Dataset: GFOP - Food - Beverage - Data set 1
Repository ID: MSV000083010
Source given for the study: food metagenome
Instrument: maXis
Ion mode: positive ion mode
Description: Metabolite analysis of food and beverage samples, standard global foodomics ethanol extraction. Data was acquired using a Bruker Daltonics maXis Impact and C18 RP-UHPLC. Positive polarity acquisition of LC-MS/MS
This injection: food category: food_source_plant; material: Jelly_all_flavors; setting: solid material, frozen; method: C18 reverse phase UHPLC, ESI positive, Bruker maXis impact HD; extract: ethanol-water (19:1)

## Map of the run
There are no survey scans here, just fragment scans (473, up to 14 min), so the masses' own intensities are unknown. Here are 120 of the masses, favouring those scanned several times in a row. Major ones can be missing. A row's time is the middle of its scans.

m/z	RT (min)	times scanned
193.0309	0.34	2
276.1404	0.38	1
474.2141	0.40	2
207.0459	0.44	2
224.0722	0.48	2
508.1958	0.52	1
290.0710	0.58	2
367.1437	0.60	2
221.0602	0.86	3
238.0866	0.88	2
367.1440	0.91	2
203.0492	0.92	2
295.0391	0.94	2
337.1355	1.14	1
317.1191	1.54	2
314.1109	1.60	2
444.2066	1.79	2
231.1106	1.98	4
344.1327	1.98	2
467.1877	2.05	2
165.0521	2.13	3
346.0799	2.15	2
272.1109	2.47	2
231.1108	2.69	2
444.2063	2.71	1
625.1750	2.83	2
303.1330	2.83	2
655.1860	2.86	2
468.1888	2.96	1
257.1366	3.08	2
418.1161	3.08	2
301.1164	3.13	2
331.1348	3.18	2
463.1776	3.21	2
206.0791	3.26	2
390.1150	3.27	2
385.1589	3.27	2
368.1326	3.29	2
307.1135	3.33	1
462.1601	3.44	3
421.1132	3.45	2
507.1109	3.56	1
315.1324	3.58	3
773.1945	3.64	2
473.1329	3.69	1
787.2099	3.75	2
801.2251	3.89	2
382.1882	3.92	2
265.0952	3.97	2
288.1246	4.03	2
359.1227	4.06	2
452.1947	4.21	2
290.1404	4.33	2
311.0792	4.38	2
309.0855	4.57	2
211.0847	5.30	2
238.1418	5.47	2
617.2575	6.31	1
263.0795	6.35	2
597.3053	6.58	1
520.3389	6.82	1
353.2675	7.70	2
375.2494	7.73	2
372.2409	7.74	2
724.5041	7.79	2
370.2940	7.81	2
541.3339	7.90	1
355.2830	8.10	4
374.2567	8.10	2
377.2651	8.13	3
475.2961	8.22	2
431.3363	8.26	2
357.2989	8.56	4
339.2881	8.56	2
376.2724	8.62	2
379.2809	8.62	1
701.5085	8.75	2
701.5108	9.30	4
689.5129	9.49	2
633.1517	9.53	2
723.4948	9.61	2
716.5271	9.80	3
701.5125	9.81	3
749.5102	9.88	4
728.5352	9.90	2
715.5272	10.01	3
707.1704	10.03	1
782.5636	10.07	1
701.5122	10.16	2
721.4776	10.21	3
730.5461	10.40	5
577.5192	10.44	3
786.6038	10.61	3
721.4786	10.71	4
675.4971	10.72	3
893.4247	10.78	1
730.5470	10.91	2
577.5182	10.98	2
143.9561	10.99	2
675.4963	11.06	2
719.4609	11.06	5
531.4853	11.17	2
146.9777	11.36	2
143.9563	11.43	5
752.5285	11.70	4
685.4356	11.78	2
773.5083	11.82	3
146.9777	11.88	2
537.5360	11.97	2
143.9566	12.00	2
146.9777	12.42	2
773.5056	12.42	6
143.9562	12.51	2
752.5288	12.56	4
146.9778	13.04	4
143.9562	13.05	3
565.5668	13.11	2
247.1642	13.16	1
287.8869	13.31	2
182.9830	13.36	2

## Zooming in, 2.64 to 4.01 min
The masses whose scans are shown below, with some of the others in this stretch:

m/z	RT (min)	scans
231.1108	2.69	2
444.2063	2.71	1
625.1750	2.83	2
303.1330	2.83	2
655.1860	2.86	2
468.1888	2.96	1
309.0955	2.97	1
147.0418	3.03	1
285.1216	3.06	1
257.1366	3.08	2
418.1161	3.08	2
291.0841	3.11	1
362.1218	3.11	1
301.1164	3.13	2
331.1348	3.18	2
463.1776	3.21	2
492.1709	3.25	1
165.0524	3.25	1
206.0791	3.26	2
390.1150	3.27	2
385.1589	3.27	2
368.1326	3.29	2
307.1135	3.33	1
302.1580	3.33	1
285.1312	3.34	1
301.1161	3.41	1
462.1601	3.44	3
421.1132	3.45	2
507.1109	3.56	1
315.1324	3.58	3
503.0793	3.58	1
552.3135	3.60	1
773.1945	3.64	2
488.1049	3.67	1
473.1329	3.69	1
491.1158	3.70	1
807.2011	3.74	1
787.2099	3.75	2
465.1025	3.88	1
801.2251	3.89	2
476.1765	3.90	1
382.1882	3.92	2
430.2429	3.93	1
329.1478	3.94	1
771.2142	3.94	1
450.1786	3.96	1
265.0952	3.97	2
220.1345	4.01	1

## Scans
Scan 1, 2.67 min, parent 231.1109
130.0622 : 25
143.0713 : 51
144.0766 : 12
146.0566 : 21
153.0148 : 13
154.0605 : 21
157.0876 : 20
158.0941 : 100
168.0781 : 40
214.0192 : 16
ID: [M+H]+ of C13H14N2O2, probably Tetrahydroharman-3-carboxylic acid, CC1NC(C(=O)O)Cc2c1[nH]c1ccccc21. (p = 0.80). Likely class: Harmala alkaloids. This scan alone may not settle the call.
Peaks: m/z 168.0781 C12H10N+ loss of CH5NO2 | m/z 158.0941 C11H12N+ loss of C2H3NO2 | m/z 130.0622 C9H8N+ indolylmethyl (quinolinium)
Candidates for C13H14N2O2 [M+H]+, with the chance of each: Tetrahydroharman-3-carboxylic acid, CC1NC(C(=O)O)Cc2c1[nH]c1ccccc21, p=0.80 | not listed, p=0.20

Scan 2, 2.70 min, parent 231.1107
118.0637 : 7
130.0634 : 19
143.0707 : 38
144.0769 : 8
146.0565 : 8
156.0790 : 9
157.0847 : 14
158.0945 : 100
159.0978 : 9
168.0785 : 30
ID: Neutral formula C13H14N2O2 ([M+H]+); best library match Tetrahydroharman-3-carboxylic acid, SMILES CC1NC(C(=O)O)Cc2c1[nH]c1ccccc21. Belongs to Alkaloids and derivatives / Harmala alkaloids.
Peaks: m/z 168.0785 C12H10N+ loss of CH5NO2 | m/z 158.0945 C11H12N+ loss of C2H3NO2 | m/z 156.0790 C11H10N+ loss of C2H5NO2 | m/z 130.0634 C9H8N+ indolylmethyl (quinolinium) | m/z 118.0637 C8H8N+

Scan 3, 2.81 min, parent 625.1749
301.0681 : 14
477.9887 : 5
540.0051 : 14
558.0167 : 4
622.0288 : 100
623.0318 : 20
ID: Ion formula C28H33O16+; adduct and structure open. Some main peaks are unassigned, so the spectrum may be mixed.

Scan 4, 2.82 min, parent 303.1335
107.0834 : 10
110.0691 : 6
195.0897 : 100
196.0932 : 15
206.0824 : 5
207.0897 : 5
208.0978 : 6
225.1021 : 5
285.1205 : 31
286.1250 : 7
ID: Tentatively Aspergillspin B, OCC(O)C(O)CC(O)c1nccc2c1[nH]c1ccccc12 (C16H18N2O4, [M+H]+). (p = 0.62).
Peaks: m/z 285.1205 C16H17N2O3+ loss of H2O | m/z 225.1021 C14H13N2O+ loss of C2H6O3 | m/z 207.0897 C14H11N2+ | m/z 195.0897 C13H11N2+ | m/z 107.0834 C8H11+
Candidates for C16H18N2O4 [M+H]+, with the chance of each: Aspergillspin B, OCC(O)C(O)CC(O)c1nccc2c1[nH]c1ccccc12, p=0.62 | not listed, p=0.38

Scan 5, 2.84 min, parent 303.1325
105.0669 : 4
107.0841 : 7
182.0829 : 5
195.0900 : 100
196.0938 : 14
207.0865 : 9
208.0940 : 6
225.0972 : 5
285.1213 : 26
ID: Tentatively Aspergillspin B, OCC(O)C(O)CC(O)c1nccc2c1[nH]c1ccccc12 (C16H18N2O4, [M+H]+). (p = 0.62). Likely class: Harmala alkaloids.
Peaks: m/z 285.1213 C16H17N2O3+ loss of H2O | m/z 208.0940 C11H14NO3+ loss of C5H5NO | m/z 195.0900 C13H11N2+ | m/z 107.0841 C8H11+
Candidates for C16H18N2O4 [M+H]+, with the chance of each: Aspergillspin B, OCC(O)C(O)CC(O)c1nccc2c1[nH]c1ccccc12, p=0.62 | not listed, p=0.38

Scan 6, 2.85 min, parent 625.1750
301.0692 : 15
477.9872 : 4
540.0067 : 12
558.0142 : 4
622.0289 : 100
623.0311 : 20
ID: Ion formula C28H33O16+; adduct and structure open. Some main peaks are unassigned, so the spectrum may be mixed.

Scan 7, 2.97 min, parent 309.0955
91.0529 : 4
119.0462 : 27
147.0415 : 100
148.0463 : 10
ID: Tentatively O=C(C=Cc1ccc(O)cc1)OC1C(O)OC(CO)C(O)C1O or a related isomer (C15H18O8, [M+H-H2O]+). (p = 0.51). Likely class: Cinnamic acids and derivatives.
Peaks: m/z 147.0415 C9H7O2+ | m/z 91.0529 C7H7+

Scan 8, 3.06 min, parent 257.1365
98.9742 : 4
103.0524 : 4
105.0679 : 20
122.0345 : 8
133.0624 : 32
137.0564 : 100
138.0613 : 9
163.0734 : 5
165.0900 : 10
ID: Ion formula C13H21O5+; adduct and structure open. Some main peaks are unassigned, so the spectrum may be mixed.

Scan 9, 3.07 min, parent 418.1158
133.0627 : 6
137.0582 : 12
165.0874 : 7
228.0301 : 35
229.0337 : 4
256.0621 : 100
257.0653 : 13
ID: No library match. Formula: undetermined. Losses from the precursor: C6H10O5 to 256.0621.

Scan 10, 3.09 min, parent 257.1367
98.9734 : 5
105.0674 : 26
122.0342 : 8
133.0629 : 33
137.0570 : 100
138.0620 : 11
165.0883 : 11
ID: Tentatively 2-[4-(3-Hydroxypropyl)-2-methoxyphenoxy]-1,3-propanediol, COc1cc(CCCO)ccc1OC(CO)CO (C13H20O5, [M+H]+). (p = 0.63).
Peaks: m/z 165.0883 C10H13O2+ loss of C3H8O3 | m/z 137.0570 C8H9O2+ | m/z 133.0629 C9H9O+ | m/z 105.0674 C8H9+
Candidates for C13H20O5 [M+H]+, with the chance of each: 2-[4-(3-Hydroxypropyl)-2-methoxyphenoxy]-1,3-propanediol, COc1cc(CCCO)ccc1OC(CO)CO, p=0.63 | not listed, p=0.37

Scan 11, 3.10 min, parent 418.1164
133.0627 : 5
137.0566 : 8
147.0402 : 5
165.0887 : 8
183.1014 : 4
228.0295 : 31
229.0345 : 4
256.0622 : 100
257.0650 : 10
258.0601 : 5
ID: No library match. Formula: undetermined. Losses from the precursor: C6H10O5 to 256.0622.

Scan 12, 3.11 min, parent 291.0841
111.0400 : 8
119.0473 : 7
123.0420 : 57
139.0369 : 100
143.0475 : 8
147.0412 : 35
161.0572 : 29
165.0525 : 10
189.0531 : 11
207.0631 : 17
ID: Neutral formula C15H14O6 ([M+H]+); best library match epicatechin, SMILES Oc1cc(O)c2c(c1)OC(c1ccc(O)c(O)c1)C(O)C2. Could also be 3`,4,4`,5,7-Pentahydroxyflavan (Oc1cc(O)c2c(c1)OC(c1ccc(O)c(O)c1)CC2O).
Peaks: m/z 207.0631 C11H11O4+ loss of C4H4O2 | m/z 189.0531 C11H9O3+ | m/z 165.0525 C9H9O3+ | m/z 161.0572 C10H9O2+ | m/z 147.0412 C9H7O2+ | m/z 143.0475 C10H7O+ | m/z 139.0369 C7H7O3+ | m/z 123.0420 C7H7O2+ | m/z 119.0473 C8H7O+

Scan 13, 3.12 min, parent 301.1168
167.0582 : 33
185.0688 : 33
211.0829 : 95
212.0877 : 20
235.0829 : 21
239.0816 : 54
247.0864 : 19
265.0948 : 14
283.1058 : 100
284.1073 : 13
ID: Tentatively 3,4,5-trihydroxy-1-(9H-pyrido[3,4-b]indol-1-yl)pentan-1-one, O=C(CC(O)C(O)CO)c1nccc2c1[nH]c1ccccc12 (C16H16N2O4, [M+H]+). (p = 0.61). Likely class: Harmala alkaloids.
Peaks: m/z 283.1058 C16H15N2O3+ loss of H2O | m/z 265.0948 C16H13N2O2+ loss of 2 H2O | m/z 247.0864 C16H11N2O+ loss of 3 H2O | m/z 235.0829 C15H11N2O+ | m/z 211.0829 C13H11N2O+ loss of C3H6O3 | m/z 185.0688 C11H9N2O+ | m/z 167.0582 C11H7N2+
Candidates for C16H16N2O4 [M+H]+, with the chance of each: 3,4,5-trihydroxy-1-(9H-pyrido[3,4-b]indol-1-yl)pentan-1-one, O=C(CC(O)C(O)CO)c1nccc2c1[nH]c1ccccc12, p=0.61 | 3,4,5-trihydroxy-2-(9H-pyrido[3,4-b]indol-1-yl)pentanal, O=CC(c1nccc2c1[nH]c1ccccc12)C(O)C(O)CO, p=0.03 | not listed, p=0.36

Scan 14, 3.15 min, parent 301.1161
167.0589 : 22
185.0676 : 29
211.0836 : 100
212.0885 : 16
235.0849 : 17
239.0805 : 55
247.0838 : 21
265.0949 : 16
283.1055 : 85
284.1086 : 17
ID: Probably not a sample metabolite as such: calcium adduct ion, CaC7H23N3O7+. (p = 0.72)

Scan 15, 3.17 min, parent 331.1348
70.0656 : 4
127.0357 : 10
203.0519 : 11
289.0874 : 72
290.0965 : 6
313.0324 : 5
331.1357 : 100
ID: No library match. Formula: undetermined. Losses from the precursor: C3H6 to 289.0874. Small ions: 70.0656 C4H8N+.

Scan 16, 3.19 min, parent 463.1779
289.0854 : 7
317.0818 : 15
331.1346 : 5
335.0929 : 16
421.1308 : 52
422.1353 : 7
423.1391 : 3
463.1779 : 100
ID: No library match. Tentative formulas, best first: C25H27N4O3S+ 0.09. Losses from the precursor: C3H6 to 421.1308.

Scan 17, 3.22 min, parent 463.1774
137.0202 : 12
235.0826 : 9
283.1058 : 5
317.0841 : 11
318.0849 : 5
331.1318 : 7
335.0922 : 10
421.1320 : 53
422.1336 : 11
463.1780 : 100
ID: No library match. Tentative formulas, best first: C25H27N4O3S+ 0.09. Losses from the precursor: C5H8O4 to 331.1318.

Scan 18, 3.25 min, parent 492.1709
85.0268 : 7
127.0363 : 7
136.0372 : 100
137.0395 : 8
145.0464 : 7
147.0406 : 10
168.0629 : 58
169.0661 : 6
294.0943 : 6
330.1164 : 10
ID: Tentative composition C20H30NO13+. (p = 0.56).
Peaks: m/z 330.1164 C14H20NO8+ | m/z 294.0943 C14H16NO6+ | m/z 168.0629 C8H10NO3+ | m/z 145.0464 C6H9O4+ | m/z 136.0372 C7H6NO2+ | m/z 127.0363 C6H7O3+ | m/z 85.0268 C4H5O2+
Candidates for C20H29NO13 [M+H]+, with the chance of each: COC(=O)C1(O)CC(OC(C)=O)C(NC(C)=O)C(C(OC(C)=O)C(COC(C)=O)OC(C)=O)O1, p=0.23 | COC(=O)Cc1cccc(=O)n1C1OC(CO)C(O)C(OC2OC(CO)C(O)C(O)C2O)C1O (in silico), p=0.03 | not listed, p=0.74

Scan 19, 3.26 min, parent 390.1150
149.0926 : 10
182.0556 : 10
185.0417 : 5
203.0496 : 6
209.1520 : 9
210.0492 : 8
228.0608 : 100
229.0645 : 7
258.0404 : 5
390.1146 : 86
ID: Likely formula C17H21NO8 ([M+Na]+, ion C17H21NNaO8+). (p = 0.86).
Peaks: m/z 390.1146 precursor | m/z 228.0608 C11H11NNaO3+ | m/z 210.0492 C11H9NNaO2+ | m/z 203.0496 C6H12NaO6+ | m/z 182.0556 C10H9NNaO+ | m/z 149.0926 C8H14NaO+
Candidates for C17H21NO8 [M+Na]+, with the chance of each: O=C(O)C(Cc1c[nH]c2ccccc12)OC1OC(CO)C(O)C(O)C1O (in silico), p=0.15 | not listed, p=0.85

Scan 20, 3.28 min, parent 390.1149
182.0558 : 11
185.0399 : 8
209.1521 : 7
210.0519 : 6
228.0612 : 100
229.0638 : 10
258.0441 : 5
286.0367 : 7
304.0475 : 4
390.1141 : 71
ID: Likely formula C17H21NO8 ([M+Na]+, ion C17H21NNaO8+). (p = 0.86).
Peaks: m/z 390.1141 precursor | m/z 228.0612 C11H11NNaO3+ | m/z 185.0399 C6H10NaO5+ | m/z 182.0558 C10H9NNaO+
Candidates for C17H21NO8 [M+Na]+, with the chance of each: O=C(O)C(Cc1c[nH]c2ccccc12)OC1OC(CO)C(O)C(O)C1O (in silico), p=0.15 | not listed, p=0.85

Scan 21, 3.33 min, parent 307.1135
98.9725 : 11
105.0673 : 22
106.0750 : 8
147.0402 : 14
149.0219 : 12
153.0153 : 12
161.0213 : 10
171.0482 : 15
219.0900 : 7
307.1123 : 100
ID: Likely Phenylethyl 2-Glucoside, OCC1OC(OCCc2ccccc2)C(O)C(O)C1O or a close isomer (C14H20O6, [M+Na]+). (p = 0.71). Likely class: Organooxygen compounds. This ion alone may not settle the call.
Peaks: m/z 307.1123 precursor | m/z 161.0213 C9H5O3+ | m/z 149.0219 C8H5O3+ | m/z 147.0402 C7H8NaO2+

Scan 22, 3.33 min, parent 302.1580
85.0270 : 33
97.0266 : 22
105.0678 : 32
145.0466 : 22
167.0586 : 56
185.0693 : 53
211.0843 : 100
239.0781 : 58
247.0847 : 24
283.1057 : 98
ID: Elutes with scan 21, and the two masses fit one molecule, C14H20O6, as [M+Na]+ there and [M+NH4]+ here. The ion is then C14H24NO6+.

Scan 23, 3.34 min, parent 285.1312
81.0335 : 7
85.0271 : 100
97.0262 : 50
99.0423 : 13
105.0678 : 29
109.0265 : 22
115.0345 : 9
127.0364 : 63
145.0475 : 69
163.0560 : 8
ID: Comes out with scan 21, and together they fit one molecule, C14H20O6, as [M+Na]+ there and [M+H]+ here. Tentative: Phenylethyl 2-Glucoside (C14H20O6, [M+H]+), C1(OCCc2ccccc2)OC(CO)C(O)C(O)C1O, or a close isomer. (Organic oxygen compounds / Organooxygen compounds).
Peaks: m/z 145.0475 C6H9O4+ | m/z 127.0364 C6H7O3+ | m/z 109.0265 C6H5O2+ | m/z 105.0678 C8H9+ | m/z 97.0262 C5H5O2+ | m/z 85.0271 C4H5O2+ | m/z 81.0335 C5H5O+

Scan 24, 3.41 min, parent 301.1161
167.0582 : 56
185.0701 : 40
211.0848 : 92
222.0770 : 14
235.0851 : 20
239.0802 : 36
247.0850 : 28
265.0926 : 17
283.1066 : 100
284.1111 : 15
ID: Probably not a sample metabolite as such: calcium adduct ion, CaC7H23N3O7+. (p = 0.72)

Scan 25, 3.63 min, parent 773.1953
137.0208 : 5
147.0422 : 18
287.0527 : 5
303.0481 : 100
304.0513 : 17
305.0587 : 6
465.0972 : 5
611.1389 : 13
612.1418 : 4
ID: Ion formula C36H37O19+; adduct and structure open. (p = 0.92). Likely class: Flavonoids.
Peaks: m/z 465.0972 C21H21O12+ | m/z 303.0481 C15H11O7+ | m/z 287.0527 C15H11O6+ | m/z 147.0422 C9H7O2+ | m/z 137.0208 C7H5O3+

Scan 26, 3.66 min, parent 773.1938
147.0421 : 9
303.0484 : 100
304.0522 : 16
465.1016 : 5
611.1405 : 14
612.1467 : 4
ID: Likely formula C36H37O19 ([M]+, ion C36H37O19+). (p = 0.70). Likely class: Flavonoids.
Peaks: m/z 303.0484 C15H11O7+ | m/z 147.0421 C9H7O2+

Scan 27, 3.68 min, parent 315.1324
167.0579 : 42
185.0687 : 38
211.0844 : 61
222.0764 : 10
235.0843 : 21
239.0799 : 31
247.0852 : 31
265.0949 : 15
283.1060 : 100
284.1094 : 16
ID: Likely formula C17H18N2O4 ([M+H]+, ion C17H19N2O4+). (p = 0.99). Likely class: Harmala alkaloids.
Peaks: m/z 283.1060 C16H15N2O3+ loss of CH4O | m/z 265.0949 C16H13N2O2+ | m/z 247.0852 C16H11N2O+ | m/z 239.0799 C14H11N2O2+ loss of C3H8O2 | m/z 235.0843 C15H11N2O+ | m/z 211.0844 C13H11N2O+ | m/z 185.0687 C11H9N2O+ | m/z 167.0579 C11H7N2+
Candidates for C17H18N2O4 [M+H]+, with the chance of each: COC(CC(=O)c1nccc2c1[nH]c1ccccc12)C(O)CO (in silico), p=0.13 | not listed, p=0.87

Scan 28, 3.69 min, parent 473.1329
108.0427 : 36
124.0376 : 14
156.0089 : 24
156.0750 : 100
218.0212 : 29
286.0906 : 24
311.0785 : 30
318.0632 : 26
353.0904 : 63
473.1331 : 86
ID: Likely formula C18H24N4O9S ([M+H]+, ion C18H25N4O9S+). (p = 0.98). Likely class: Benzene and substituted derivatives.
Peaks: m/z 473.1331 precursor | m/z 353.0904 C14H17N4O5S+ | m/z 311.0785 C12H15N4O4S+ | m/z 156.0750 C6H10N3O2+ | m/z 156.0089 C6H6NO2S+ | m/z 124.0376 C6H6NO2+ | m/z 108.0427 C6H6NO+
Candidates for C18H24N4O9S [M+H]+, with the chance of each: COc1cc(NS(=O)(=O)c2ccc(NC3OC(CO)C(O)C(O)C3O)cc2)nc(OC)n1 (in silico), p=0.18 | not listed, p=0.82

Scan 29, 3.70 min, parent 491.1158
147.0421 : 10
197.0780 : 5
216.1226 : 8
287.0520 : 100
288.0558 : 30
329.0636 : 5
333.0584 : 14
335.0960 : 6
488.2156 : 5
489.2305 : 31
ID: Tentative composition C23H23O12+. (p = 0.56).
Peaks: m/z 333.0584 C16H13O8+ | m/z 329.0636 C17H13O7+ | m/z 287.0520 C15H11O6+ | m/z 197.0780 C10H13O4+ | m/z 147.0421 C9H7O2+
Candidates, with the chance of each: CC(=O)OCC1OC(Oc2cc(O)c3c(=O)c(O)c(-c4ccc(O)cc4)oc3c2)C(O)C(O)C1O as [M+H]+, p=0.07 | Cyanidin 3-(6''-acetyl-galactoside), CC(=O)OCC1OC(Oc2cc3c(O)cc(O)cc3[o+]c2-c2ccc(O)c(O)c2)C(O)C(O)C1O as [M]+, p=0.05 | CC(=O)Oc1cc(O)c2c(=O)c(OC3OC(CO)C(O)C(O)C3O)c(-c3ccc(O)cc3)oc2c1 as [M+H]+, p=0.05 | not listed, p=0.83

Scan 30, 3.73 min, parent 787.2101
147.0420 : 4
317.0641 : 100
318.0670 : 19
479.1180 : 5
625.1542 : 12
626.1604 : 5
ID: Tentatively Petunidin 3-(6''-p-coumarylglucoside)-5-glucoside, COc1cc(-c2[o+]c3cc(O)cc(OC4OC(CO)C(O)C(O)C4O)c3cc2OC2OC(COC(=O)C=Cc3ccc(O)cc3)C(O)C(O)C2O)cc(O)c1O or a related isomer (C37H39O19, [M]+). (p = 0.52). Likely class: Flavonoids.
Peaks: m/z 317.0641 C16H13O7+ | m/z 147.0420 C9H7O2+
Candidates for C37H39O19 [M]+, with the chance of each: Petunidin 3-(6''-p-coumarylglucoside)-5-glucoside, COc1cc(-c2[o+]c3cc(O)cc(OC4OC(CO)C(O)C(O)C4O)c3cc2OC2OC(COC(=O)C=Cc3ccc(O)cc3)C(O)C(O)C2O)cc(O)c1O, p=0.29 | COc1cc(-c2[o+]c3cc(O)cc(OC4OC(CO)C(O)C(O)C4O)c3cc2OC2OC(CO)C(OC(=O)C=Cc3ccc(O)cc3)C(O)C2O)cc(O)c1O, p=0.07 | not listed, p=0.64

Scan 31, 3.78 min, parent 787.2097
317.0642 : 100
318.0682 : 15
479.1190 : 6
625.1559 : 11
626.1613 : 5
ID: Tentatively Petunidin 3-(6''-p-coumarylglucoside)-5-glucoside, COc1cc(-c2[o+]c3cc(O)cc(OC4OC(CO)C(O)C(O)C4O)c3cc2OC2OC(COC(=O)C=Cc3ccc(O)cc3)C(O)C(O)C2O)cc(O)c1O or a related isomer (C37H39O19, [M]+). (p = 0.52). Likely class: Flavonoids.
Peaks: m/z 479.1190 C15H27O17+ | m/z 317.0642 C16H13O7+
Candidates for C37H39O19 [M]+, with the chance of each: Petunidin 3-(6''-p-coumarylglucoside)-5-glucoside, COc1cc(-c2[o+]c3cc(O)cc(OC4OC(CO)C(O)C(O)C4O)c3cc2OC2OC(COC(=O)C=Cc3ccc(O)cc3)C(O)C(O)C2O)cc(O)c1O, p=0.29 | COc1cc(-c2[o+]c3cc(O)cc(OC4OC(CO)C(O)C(O)C4O)c3cc2OC2OC(CO)C(OC(=O)C=Cc3ccc(O)cc3)C(O)C2O)cc(O)c1O, p=0.07 | not listed, p=0.64

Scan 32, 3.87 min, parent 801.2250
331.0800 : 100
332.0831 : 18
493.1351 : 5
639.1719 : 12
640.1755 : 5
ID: Likely formula C38H41O19 ([M]+, ion C38H41O19+). (p = 0.77).
Peaks: m/z 493.1351 C16H29O17+ | m/z 331.0800 C17H15O7+
Candidates for C38H41O19 [M]+, with the chance of each: COc1cc(-c2[o+]c3cc(O)cc(OC4OC(CO)C(O)C(O)C4O)c3cc2OC2OC(COC(=O)C=Cc3ccc(O)cc3)C(O)C(O)C2O)cc(OC)c1O, p=0.17 | COc1cc(-c2[o+]c3cc(O)cc(OC4OC(COC(=O)C=Cc5ccc(O)cc5)C(O)C(O)C4O)c3cc2OC2OC(CO)C(O)C(O)C2O)cc(OC)c1O, p=0.10 | not listed, p=0.73

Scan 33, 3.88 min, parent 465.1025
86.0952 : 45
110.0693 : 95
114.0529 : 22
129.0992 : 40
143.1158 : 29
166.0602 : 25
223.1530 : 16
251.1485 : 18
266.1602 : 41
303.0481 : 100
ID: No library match. Formula: undetermined. Losses from the precursor: C6H10O5 to 303.0481. Small ions: 86.0952 C5H12N+. Commonly read as 86.0952 (leucine or isoleucine immonium), though other structures fit.

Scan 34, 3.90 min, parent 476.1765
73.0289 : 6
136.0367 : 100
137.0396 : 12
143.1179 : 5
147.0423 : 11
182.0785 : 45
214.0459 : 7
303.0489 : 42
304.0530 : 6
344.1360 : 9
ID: Tentative composition C24H27N3NaO6+. This ion alone may not settle the call. (p = 0.83).
Peaks: m/z 147.0423 C9H7O2+ | m/z 143.1179 C7H15N2O+ | m/z 73.0289 C3H5O2+

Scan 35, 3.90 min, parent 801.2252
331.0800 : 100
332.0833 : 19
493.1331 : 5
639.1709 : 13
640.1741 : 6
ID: Likely formula C38H41O19 ([M]+, ion C38H41O19+). (p = 0.77).
Peaks: m/z 331.0800 C17H15O7+
Candidates for C38H41O19 [M]+, with the chance of each: COc1cc(-c2[o+]c3cc(O)cc(OC4OC(CO)C(O)C(O)C4O)c3cc2OC2OC(COC(=O)C=Cc3ccc(O)cc3)C(O)C(O)C2O)cc(OC)c1O, p=0.17 | COc1cc(-c2[o+]c3cc(O)cc(OC4OC(COC(=O)C=Cc5ccc(O)cc5)C(O)C(O)C4O)c3cc2OC2OC(CO)C(O)C(O)C2O)cc(OC)c1O, p=0.10 | not listed, p=0.73

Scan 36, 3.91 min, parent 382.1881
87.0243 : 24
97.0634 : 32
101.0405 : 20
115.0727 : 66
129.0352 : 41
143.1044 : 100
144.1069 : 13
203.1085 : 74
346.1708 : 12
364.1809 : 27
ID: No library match. Tentative formulas, best first: C16H32NO7S+ 0.36.

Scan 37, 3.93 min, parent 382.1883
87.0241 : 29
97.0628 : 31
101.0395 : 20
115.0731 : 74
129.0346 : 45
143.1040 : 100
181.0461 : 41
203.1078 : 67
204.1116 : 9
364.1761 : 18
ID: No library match. Tentative formulas, best first: C16H32NO7S+ 0.34. Losses from the precursor: H2O to 364.1761.

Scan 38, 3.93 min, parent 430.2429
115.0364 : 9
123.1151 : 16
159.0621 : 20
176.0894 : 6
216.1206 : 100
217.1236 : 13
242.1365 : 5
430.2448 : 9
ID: [M+H]+ of C21H35NO8, probably COC(=O)CCC(=O)OCCN1C(C)(C)CC(OC(=O)CCC(=O)OC)CC1(C)C. (p = 0.78). Likely class: Carboxylic acids and derivatives.
Peaks: m/z 242.1365 C12H20NO4+ | m/z 216.1206 C10H18NO4+ | m/z 176.0894 C7H14NO4+ | m/z 159.0621 C7H11O4+ | m/z 123.1151 C9H15+ | m/z 115.0364 C5H7O3+
Candidates for C21H35NO8 [M+H]+, with the chance of each: COC(=O)CCC(=O)OCCN1C(C)(C)CC(OC(=O)CCC(=O)OC)CC1(C)C, p=0.78 | not listed, p=0.22

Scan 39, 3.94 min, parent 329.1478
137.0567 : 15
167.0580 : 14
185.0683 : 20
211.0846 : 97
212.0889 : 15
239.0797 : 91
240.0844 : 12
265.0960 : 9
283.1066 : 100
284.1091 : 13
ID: Likely formula C18H20N2O4 ([M+H]+, ion C18H21N2O4+). (p = 0.99).
Peaks: m/z 283.1066 C16H15N2O3+ loss of C2H6O | m/z 265.0960 C16H13N2O2+ | m/z 239.0797 C14H11N2O2+ loss of C4H10O2 | m/z 211.0846 C13H11N2O+ | m/z 185.0683 C11H9N2O+ | m/z 167.0580 C11H7N2+ | m/z 137.0567 C8H9O2+
Candidates for C18H20N2O4 [M+H]+, with the chance of each: CCOC(CC(=O)c1nccc2c1[nH]c1ccccc12)C(O)CO (in silico), p=0.12 | not listed, p=0.88

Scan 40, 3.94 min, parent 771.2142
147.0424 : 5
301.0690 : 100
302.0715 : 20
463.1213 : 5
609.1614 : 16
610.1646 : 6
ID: Ion formula C37H39O18+; adduct and structure open. (p = 0.99).
Peaks: m/z 301.0690 C16H13O6+ | m/z 147.0424 C9H7O2+

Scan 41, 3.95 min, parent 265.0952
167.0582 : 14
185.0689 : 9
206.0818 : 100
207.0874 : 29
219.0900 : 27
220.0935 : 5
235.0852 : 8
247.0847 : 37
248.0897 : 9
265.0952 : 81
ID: [M+H]+ of C16H12N2O2, probably Perlolyrine, OCc1ccc(-c2nccc3c2[nH]c2ccccc23)o1. (p = 0.74).
Peaks: m/z 265.0952 precursor | m/z 247.0847 C16H11N2O+ loss of H2O | m/z 235.0852 C15H11N2O+ loss of CH2O | m/z 219.0900 C15H11N2+ loss of CH2O2 | m/z 185.0689 C11H9N2O+ loss of C5H4O | m/z 167.0582 C11H7N2+ loss of C5H6O2
Candidates for C16H12N2O2 [M+H]+, with the chance of each: Perlolyrine, OCc1ccc(-c2nccc3c2[nH]c2ccccc23)o1, p=0.74 | not listed, p=0.26

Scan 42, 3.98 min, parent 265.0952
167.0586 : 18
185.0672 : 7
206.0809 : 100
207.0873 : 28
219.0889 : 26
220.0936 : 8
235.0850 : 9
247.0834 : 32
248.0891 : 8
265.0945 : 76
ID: [M+H]+ of C16H12N2O2, probably Perlolyrine, OCc1ccc(-c2nccc3c2[nH]c2ccccc23)o1. (p = 0.74).
Peaks: m/z 265.0945 precursor | m/z 247.0834 C16H11N2O+ loss of H2O | m/z 235.0850 C15H11N2O+ loss of CH2O | m/z 219.0889 C15H11N2+ loss of CH2O2 | m/z 185.0672 C11H9N2O+ loss of C5H4O | m/z 167.0586 C11H7N2+ loss of C5H6O2
Candidates for C16H12N2O2 [M+H]+, with the chance of each: Perlolyrine, OCc1ccc(-c2nccc3c2[nH]c2ccccc23)o1, p=0.74 | not listed, p=0.26

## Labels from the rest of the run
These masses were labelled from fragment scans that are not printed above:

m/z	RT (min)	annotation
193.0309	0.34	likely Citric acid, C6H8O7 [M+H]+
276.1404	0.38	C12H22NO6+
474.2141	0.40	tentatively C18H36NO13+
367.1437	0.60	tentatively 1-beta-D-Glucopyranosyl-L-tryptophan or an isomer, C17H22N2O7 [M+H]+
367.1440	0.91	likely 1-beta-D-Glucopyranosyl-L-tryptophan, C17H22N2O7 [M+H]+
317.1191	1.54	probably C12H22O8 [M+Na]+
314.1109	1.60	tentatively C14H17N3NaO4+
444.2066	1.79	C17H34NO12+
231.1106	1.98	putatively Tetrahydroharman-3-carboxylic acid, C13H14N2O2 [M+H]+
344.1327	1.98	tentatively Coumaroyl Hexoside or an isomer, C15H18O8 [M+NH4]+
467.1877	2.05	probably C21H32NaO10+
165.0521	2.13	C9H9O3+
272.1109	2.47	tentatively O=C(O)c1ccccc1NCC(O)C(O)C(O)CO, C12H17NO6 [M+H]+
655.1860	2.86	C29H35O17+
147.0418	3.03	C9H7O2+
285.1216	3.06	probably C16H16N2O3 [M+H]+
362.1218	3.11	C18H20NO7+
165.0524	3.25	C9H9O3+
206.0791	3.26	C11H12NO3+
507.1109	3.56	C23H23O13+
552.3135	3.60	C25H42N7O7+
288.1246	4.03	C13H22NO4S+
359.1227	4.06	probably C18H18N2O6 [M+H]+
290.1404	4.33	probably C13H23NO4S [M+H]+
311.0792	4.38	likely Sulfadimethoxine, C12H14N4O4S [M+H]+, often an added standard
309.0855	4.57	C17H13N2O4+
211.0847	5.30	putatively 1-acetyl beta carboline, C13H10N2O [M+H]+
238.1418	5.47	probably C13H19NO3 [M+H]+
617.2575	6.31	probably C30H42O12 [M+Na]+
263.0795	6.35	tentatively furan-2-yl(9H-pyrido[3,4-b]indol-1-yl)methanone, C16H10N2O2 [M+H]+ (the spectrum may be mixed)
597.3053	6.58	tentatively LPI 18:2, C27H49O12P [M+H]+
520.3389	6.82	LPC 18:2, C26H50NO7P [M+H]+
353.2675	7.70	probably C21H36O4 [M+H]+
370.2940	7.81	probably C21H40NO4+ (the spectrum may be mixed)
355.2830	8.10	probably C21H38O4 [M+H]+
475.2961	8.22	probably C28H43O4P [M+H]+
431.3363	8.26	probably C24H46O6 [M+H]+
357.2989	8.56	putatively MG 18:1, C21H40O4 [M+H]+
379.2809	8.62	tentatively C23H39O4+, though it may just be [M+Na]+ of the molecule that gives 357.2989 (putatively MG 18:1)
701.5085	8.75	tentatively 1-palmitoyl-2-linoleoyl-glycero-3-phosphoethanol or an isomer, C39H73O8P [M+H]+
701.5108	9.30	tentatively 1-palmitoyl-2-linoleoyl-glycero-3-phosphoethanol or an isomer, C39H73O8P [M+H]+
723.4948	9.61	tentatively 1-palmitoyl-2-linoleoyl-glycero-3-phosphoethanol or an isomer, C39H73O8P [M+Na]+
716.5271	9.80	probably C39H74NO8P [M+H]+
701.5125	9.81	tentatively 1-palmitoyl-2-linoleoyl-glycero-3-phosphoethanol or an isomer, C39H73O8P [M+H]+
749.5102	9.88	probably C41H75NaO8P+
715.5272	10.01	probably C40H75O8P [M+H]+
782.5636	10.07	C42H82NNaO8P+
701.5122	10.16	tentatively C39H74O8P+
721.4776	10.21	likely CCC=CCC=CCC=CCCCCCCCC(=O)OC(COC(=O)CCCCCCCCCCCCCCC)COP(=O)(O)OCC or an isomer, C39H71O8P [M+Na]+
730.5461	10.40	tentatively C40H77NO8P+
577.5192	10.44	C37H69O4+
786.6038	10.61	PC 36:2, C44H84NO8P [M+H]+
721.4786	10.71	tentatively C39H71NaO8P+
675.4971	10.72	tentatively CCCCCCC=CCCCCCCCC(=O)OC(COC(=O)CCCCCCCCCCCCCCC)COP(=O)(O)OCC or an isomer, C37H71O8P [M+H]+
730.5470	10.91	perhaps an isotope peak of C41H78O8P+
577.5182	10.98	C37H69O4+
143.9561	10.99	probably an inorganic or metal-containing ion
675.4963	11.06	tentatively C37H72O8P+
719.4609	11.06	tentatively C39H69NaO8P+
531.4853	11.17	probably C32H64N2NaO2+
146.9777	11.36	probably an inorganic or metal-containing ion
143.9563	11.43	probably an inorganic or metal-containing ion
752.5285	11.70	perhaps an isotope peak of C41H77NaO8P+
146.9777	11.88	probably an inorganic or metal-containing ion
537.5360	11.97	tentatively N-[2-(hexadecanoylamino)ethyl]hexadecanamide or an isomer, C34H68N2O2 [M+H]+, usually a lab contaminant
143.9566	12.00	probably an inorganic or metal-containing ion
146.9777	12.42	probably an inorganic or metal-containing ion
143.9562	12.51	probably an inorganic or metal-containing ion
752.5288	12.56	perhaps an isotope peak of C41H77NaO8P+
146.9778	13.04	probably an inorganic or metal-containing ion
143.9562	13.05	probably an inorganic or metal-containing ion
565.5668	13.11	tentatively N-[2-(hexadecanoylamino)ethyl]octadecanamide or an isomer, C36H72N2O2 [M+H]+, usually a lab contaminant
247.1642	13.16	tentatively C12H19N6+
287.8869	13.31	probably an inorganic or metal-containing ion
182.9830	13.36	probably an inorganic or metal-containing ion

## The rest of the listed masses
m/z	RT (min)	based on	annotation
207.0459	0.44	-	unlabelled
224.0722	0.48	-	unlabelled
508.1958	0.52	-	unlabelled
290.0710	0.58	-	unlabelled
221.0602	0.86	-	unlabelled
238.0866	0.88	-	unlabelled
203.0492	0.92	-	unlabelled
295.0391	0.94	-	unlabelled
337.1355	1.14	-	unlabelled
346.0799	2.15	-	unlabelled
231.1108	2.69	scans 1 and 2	likely Tetrahydroharman-3-carboxylic acid, C13H14N2O2 [M+H]+
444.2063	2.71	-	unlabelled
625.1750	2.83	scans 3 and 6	probably C28H33O16+ (the spectrum may be mixed)
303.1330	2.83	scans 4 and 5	tentatively Aspergillspin B, C16H18N2O4 [M+H]+
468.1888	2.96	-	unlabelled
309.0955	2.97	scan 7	tentatively O=C(C=Cc1ccc(O)cc1)OC1C(O)OC(CO)C(O)C1O or an isomer, C15H18O8 [M+H-H2O]+
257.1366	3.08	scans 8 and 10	tentatively 2-[4-(3-Hydroxypropyl)-2-methoxyphenoxy]-1,3-propanediol, C13H20O5 [M+H]+
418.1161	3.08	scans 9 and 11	unlabelled
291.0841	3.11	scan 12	putatively epicatechin or an isomer, C15H14O6 [M+H]+
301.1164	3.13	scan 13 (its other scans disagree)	tentatively 3,4,5-trihydroxy-1-(9H-pyrido[3,4-b]indol-1-yl)pentan-1-one, C16H16N2O4 [M+H]+
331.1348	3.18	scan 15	unlabelled
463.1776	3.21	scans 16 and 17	unlabelled
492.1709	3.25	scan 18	tentatively C20H30NO13+
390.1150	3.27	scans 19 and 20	probably C17H21NO8 [M+Na]+
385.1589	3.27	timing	probably [M+NH4]+ of the molecule that gives 390.1150 (C17H21NO8)
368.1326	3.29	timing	probably [M+H]+ of the molecule that gives 390.1150 (C17H21NO8)
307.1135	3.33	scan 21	likely Phenylethyl 2-Glucoside or an isomer, C14H20O6 [M+Na]+
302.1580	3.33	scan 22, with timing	probably [M+NH4]+ of the molecule that gives 307.1135 (likely Phenylethyl 2-Glucoside or an isomer)
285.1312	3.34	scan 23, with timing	probably [M+H]+ of the molecule that gives 307.1135 (likely Phenylethyl 2-Glucoside or an isomer)
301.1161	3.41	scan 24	probably a calcium adduct ion
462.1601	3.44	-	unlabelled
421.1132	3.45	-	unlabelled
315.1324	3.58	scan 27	probably C17H18N2O4 [M+H]+
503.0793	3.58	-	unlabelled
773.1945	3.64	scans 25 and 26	probably C36H37O19 [M]+
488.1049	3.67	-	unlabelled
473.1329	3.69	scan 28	probably C18H24N4O9S [M+H]+
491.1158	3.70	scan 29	tentatively C23H23O12+
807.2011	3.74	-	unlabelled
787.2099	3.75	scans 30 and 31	tentatively Petunidin 3-(6''-p-coumarylglucoside)-5-glucoside or an isomer, C37H39O19 [M]+
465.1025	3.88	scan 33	unlabelled
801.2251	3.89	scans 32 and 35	probably C38H41O19 [M]+
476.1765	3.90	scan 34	tentatively C24H27N3NaO6+
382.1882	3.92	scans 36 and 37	unlabelled
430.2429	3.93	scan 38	likely COC(=O)CCC(=O)OCCN1C(C)(C)CC(OC(=O)CCC(=O)OC)CC1(C)C, C21H35NO8 [M+H]+, usually a lab contaminant
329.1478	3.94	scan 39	probably C18H20N2O4 [M+H]+
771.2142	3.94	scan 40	C37H39O18+
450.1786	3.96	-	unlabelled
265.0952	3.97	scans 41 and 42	likely Perlolyrine, C16H12N2O2 [M+H]+
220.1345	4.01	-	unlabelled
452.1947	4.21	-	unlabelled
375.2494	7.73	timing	probably [M+Na]+ of the molecule that gives 353.2675 (C21H36O4)
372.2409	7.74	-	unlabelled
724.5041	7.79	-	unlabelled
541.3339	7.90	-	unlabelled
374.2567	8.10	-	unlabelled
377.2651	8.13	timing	probably [M+Na]+ of the molecule that gives 355.2830 (C21H38O4)
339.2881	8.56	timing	probably [M+H-H2O]+ of the molecule that gives 357.2989 (putatively MG 18:1)
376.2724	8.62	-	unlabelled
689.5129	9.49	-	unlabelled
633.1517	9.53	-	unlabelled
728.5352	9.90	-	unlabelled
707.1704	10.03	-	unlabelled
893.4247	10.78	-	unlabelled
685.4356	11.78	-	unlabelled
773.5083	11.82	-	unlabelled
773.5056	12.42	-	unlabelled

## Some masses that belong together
- At 3.27 min, 3 masses probably come from one molecule, C17H21NO8: 390.1150 [M+Na]+, 368.1326 [M+H]+ and 385.1589 [M+NH4]+.
- At 3.33 min, 3 masses probably come from one molecule, likely Phenylethyl 2-Glucoside or an isomer (C14H20O6): 307.1135 [M+Na]+, 285.1312 [M+H]+ and 302.1580 [M+NH4]+.
- At 7.70 min, 2 masses probably come from one molecule, C21H36O4: 353.2675 [M+H]+ and 375.2494 [M+Na]+.
- At 8.10 min, 2 masses probably come from one molecule, C21H38O4: 355.2830 [M+H]+ and 377.2651 [M+Na]+.
- At 8.56 min, 2 masses probably come from one molecule, putatively MG 18:1 (C21H40O4): 357.2989 [M+H]+ and 339.2881 [M+H-H2O]+.